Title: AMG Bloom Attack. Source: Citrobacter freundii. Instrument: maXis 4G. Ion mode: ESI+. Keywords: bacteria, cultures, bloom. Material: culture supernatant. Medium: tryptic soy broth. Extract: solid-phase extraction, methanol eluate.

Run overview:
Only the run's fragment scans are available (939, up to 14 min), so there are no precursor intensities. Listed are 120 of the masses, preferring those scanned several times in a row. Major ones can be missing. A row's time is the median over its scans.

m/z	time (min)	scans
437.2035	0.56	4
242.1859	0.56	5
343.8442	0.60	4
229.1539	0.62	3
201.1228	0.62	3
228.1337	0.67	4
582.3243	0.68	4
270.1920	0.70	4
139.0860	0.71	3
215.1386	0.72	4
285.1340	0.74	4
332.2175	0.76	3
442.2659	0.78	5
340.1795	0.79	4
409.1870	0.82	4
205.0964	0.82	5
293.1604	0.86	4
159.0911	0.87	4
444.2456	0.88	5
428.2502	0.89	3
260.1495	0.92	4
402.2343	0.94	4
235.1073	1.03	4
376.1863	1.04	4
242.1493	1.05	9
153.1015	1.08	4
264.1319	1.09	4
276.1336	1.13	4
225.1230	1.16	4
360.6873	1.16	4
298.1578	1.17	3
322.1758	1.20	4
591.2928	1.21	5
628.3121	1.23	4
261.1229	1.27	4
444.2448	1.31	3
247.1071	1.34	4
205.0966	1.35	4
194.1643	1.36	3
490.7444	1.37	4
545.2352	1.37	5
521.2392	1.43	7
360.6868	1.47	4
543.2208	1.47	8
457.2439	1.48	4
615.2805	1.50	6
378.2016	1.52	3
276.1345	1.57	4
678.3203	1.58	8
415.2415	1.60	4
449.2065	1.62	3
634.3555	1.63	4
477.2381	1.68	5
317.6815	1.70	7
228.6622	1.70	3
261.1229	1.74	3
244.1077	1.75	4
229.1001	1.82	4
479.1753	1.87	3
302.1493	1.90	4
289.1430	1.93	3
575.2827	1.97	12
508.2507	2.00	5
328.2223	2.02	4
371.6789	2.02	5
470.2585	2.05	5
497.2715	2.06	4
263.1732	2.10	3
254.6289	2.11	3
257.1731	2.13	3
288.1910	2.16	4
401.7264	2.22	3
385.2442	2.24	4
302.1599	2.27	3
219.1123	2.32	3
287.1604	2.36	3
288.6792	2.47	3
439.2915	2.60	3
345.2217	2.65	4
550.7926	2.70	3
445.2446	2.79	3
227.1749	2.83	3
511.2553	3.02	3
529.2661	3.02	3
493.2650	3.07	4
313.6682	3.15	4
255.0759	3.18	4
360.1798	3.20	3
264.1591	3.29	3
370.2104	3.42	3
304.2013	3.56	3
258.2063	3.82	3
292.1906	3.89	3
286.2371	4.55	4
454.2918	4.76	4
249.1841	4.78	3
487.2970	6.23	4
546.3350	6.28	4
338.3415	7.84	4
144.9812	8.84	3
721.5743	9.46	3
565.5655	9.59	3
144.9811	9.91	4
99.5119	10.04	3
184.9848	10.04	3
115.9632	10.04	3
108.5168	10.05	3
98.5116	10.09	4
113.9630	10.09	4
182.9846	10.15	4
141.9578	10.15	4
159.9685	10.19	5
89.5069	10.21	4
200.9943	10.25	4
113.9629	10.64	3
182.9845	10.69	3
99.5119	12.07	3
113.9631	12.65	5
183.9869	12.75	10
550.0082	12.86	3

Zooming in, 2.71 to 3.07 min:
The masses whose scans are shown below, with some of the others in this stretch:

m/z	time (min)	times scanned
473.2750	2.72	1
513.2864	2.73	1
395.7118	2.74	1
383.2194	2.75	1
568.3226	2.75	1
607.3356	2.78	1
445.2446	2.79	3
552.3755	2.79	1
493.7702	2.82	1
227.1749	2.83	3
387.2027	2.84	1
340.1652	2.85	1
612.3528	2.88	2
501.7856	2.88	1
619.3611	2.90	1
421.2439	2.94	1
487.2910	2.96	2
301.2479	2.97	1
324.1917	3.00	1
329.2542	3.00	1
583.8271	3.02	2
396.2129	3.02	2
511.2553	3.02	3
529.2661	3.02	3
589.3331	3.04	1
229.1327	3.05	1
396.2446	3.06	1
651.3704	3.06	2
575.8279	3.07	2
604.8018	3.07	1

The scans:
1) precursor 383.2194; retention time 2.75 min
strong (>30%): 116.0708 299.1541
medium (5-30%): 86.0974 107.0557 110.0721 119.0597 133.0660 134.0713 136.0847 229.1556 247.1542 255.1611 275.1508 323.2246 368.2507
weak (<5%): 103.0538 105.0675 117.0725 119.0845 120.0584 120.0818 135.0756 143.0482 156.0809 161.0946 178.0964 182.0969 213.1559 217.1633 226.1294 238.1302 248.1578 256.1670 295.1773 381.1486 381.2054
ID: Fragments with one fitting formula: 116.0708 C5H10NO2+, 86.0974 C5H12N+.

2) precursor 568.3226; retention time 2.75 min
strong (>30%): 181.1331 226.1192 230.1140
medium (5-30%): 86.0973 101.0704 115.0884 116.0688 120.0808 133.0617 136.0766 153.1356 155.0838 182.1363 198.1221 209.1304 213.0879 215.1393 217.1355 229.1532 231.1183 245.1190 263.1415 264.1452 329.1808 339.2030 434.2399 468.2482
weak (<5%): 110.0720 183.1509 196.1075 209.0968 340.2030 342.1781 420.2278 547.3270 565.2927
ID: Fragments with one fitting formula: 120.0808 C8H10N+, 116.0688 C5H10NO2+, 101.0704 C4H9N2O+, 86.0973 C5H12N+. Commonly read as 120.0808 (phenylalanine immonium), 86.0973 (leucine or isoleucine immonium), though other structures fit.

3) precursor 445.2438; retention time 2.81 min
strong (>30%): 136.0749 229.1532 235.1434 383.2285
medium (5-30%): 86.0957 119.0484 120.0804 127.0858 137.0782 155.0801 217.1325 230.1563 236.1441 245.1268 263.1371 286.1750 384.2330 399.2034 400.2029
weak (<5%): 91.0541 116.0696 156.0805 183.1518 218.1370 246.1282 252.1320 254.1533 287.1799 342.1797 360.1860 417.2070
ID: Neutral losses: C2H6O to 399.2034. Fragments with one fitting formula: 86.0957 C5H12N+.

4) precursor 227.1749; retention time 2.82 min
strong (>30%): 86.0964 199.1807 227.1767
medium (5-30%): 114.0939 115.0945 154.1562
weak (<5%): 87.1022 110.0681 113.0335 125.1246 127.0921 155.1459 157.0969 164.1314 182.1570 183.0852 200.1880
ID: Ion C12H23N2O2+, likely [M+H]+ of C12H22N2O2; structure open. Confidence 0.91. Likely class: Carboxylic acids and derivatives. This scan alone may not settle the call.
Peaks: 227.1767: C12H23N2O2+ precursor; 199.1807: C11H23N2O+ (CO lost); 157.0969: C7H13N2O2+ (C5H10 lost); 113.0335: C4H5N2O2+ (C8H18 lost); 86.0964: C5H12N+ (C7H11NO2 lost)
Chance of each structure for C12H22N2O2 [M+H]+: Cyclo(L-leucyl-leucyl), CC(C)CC1NC(=O)C(CC(C)C)NC1=O (30%); Cyclo-(Leu-Ile), CCC(C)C1N=C(O)C(CC(C)C)N=C1O (9%); cyclo(L-isoleucyl-isoleucyl), CCC(C)C1NC(=O)C(C(C)CC)NC1=O (5%); not listed (56%)

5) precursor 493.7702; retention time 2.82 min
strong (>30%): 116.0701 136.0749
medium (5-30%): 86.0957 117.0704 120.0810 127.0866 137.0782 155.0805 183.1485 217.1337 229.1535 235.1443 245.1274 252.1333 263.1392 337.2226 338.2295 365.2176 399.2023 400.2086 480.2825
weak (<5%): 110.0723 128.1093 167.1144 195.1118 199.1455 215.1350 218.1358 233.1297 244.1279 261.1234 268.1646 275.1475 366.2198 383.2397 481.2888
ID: Fragments with one fitting formula: 120.0810 C8H10N+, 117.0704 C9H9+, 116.0701 C5H10NO2+, 86.0957 C5H12N+.

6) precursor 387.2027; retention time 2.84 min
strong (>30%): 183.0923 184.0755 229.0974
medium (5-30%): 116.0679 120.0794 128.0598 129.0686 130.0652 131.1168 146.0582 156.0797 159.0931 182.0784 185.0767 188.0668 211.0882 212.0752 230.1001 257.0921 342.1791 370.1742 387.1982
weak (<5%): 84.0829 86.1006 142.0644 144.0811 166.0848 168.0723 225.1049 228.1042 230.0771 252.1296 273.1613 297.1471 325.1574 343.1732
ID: Ranked ion formulas (unconfirmed): C20H27N4O4+, score 0.60. Top candidate: [M+H]+ of C20H26N4O4. Under C20H27N4O4+: fragment formulas: 370.1742 C20H24N3O4+, 343.1732 C18H23N4O3+, 342.1791 C19H24N3O3+, 325.1574 C19H21N2O3+, 273.1613 C16H21N2O2+, 257.0921 C14H13N2O3+, 229.0974 C13H13N2O2+, 211.0882 C13H11N2O+, 188.0668 C6H10N3O4+, 184.0755 C12H10NO+, 183.0923 C12H11N2+, 159.0931 C10H11N2+, 156.0797 C11H10N+, 144.0811 C10H10N+, 142.0644 C10H8N+, 131.1168 C6H15N2O+, 130.0652 C9H8N+, 129.0686 C10H9+, 120.0794 C8H10N+.

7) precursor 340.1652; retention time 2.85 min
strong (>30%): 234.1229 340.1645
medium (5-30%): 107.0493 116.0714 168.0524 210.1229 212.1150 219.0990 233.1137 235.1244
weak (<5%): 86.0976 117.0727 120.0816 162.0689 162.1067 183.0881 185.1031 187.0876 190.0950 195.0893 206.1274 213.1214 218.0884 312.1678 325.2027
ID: Ion formula probably C19H22N3O3+. Confidence 0.55.
Peaks: 340.1645: C19H22N3O3+ precursor; 234.1229: C12H16N3O2+ (C7H6O lost); 210.1229: C10H16N3O2+ (C9H6O lost); 116.0714: C5H10NO2+; 107.0493: C7H7O+; 86.0976: C5H12N+

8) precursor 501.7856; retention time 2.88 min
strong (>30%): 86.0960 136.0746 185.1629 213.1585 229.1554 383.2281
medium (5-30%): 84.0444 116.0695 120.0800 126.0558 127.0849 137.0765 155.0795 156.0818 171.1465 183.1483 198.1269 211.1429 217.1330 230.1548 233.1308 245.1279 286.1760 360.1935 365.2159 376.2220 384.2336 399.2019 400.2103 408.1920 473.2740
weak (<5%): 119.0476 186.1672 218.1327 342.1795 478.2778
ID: Fragments with one fitting formula: 116.0695 C5H10NO2+, 86.0960 C5H12N+, 84.0444 C4H6NO+. Commonly read as 86.0960 (leucine or isoleucine immonium), though other structures fit.

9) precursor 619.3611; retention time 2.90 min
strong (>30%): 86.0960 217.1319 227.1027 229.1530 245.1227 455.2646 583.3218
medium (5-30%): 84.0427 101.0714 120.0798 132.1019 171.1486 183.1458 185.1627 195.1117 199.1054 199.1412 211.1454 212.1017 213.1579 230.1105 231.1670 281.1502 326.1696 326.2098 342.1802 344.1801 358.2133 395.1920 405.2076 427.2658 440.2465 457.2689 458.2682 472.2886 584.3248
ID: Fragments with one fitting formula: 101.0714 C4H9N2O+, 86.0960 C5H12N+. Commonly read as 86.0960 (leucine or isoleucine immonium), though other structures fit.

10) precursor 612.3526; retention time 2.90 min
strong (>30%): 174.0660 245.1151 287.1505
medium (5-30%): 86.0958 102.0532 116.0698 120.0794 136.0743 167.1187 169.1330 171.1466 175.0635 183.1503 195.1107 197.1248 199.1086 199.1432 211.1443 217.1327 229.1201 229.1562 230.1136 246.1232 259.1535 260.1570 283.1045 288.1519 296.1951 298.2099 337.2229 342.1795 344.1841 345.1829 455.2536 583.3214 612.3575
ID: Fragments with one fitting formula: 116.0698 C5H10NO2+, 102.0532 C4H8NO2+, 86.0958 C5H12N+. Commonly read as 86.0958 (leucine or isoleucine immonium), though other structures fit.

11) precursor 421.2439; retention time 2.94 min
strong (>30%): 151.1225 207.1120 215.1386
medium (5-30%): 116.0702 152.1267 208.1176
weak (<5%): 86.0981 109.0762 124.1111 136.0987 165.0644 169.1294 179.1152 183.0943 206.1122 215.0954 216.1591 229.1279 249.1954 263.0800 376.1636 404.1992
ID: Ion C21H33N4O5+, likely [M+H]+ of C21H32N4O5; structure open. Confidence 0.81. Likely class: Carboxylic acids and derivatives.
Peaks: 215.1386: C10H19N2O3+; 207.1120: C11H15N2O2+; 151.1225: C9H15N2+; 116.0702: C5H10NO2+

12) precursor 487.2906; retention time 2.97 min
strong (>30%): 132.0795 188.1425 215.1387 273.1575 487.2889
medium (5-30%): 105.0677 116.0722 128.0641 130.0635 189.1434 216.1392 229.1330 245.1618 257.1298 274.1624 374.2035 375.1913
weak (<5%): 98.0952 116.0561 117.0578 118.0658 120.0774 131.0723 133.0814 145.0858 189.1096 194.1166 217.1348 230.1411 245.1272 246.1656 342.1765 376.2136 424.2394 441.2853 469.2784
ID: Ion C26H39N4O5+, likely [M+H]+ of C26H38N4O5; structure open. Confidence 0.75.
Peaks: 487.2889: C26H39N4O5+ precursor; 441.2853: C25H37N4O3+ (CH2O2 lost); 374.2035: C20H28N3O4+ (C6H11NO lost); 245.1272: C14H17N2O2+; 229.1330: C14H17N2O+; 217.1348: C13H17N2O+; 215.1387: C10H19N2O3+; 188.1425: C13H18N+; 145.0858: C7H13O3+; 132.0795: C9H10N+; 130.0635: C9H8N+; 118.0658: C8H8N+

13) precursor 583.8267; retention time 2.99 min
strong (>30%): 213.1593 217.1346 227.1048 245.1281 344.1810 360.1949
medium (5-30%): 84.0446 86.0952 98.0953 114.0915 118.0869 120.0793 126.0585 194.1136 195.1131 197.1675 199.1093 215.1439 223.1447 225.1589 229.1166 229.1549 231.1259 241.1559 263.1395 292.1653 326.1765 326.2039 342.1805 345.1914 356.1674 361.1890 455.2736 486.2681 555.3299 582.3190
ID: Fragments with one fitting formula: 118.0869 C5H12NO2+, 98.0953 C6H12N+, 86.0952 C5H12N+, 84.0446 C4H6NO+. Commonly read as 86.0952 (leucine or isoleucine immonium), though other structures fit.

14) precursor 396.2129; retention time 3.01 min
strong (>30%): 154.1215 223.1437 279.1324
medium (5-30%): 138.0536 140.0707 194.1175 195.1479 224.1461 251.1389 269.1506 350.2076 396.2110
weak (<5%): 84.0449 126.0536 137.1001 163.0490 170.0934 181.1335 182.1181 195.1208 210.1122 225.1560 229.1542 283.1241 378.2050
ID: Ion C19H30N3O6+, likely [M+H]+ of C19H29N3O6; structure open. Confidence 0.75.
Peaks: 396.2110: C19H30N3O6+ precursor; 350.2076: C18H28N3O4+ (CH2O2 lost); 279.1324: C14H19N2O4+ (C5H11NO2 lost); 251.1389: C13H19N2O3+ (C6H11NO3 lost); 223.1437: C12H19N2O2+ (C7H11NO4 lost); 195.1479: C11H19N2O+; 194.1175: C11H16NO2+; 182.1181: C10H16NO2+; 154.1215: C9H16NO+; 140.0707: C7H10NO2+; 138.0536: C7H8NO2+

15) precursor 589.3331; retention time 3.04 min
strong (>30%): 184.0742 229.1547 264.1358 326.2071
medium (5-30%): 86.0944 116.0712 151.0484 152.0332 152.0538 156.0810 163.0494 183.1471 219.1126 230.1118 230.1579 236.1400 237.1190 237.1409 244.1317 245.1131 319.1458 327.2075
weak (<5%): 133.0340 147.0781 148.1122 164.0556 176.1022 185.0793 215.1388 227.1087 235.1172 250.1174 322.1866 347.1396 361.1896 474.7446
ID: Fragments with one fitting formula: 156.0810 C11H10N+, 116.0712 C5H10NO2+.

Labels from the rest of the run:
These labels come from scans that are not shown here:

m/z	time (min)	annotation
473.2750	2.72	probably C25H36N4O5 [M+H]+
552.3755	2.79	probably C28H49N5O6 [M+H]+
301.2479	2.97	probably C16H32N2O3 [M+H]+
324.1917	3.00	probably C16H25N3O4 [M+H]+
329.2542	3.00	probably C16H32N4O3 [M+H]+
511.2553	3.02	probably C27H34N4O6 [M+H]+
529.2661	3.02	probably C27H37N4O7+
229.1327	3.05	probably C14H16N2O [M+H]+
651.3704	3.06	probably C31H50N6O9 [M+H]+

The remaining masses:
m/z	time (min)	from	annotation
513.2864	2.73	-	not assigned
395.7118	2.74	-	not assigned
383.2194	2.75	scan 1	not assigned
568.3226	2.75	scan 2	not assigned
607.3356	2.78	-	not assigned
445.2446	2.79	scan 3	not assigned
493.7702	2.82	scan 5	not assigned
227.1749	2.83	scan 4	probably C12H22N2O2 [M+H]+
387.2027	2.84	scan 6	not assigned
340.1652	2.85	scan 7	tentatively C19H22N3O3+
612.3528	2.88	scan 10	not assigned
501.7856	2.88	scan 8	not assigned
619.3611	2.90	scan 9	not assigned
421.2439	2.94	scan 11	probably C21H32N4O5 [M+H]+
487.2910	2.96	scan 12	probably C26H38N4O5 [M+H]+
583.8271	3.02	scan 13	not assigned
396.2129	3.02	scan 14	probably C19H29N3O6 [M+H]+
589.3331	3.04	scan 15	not assigned
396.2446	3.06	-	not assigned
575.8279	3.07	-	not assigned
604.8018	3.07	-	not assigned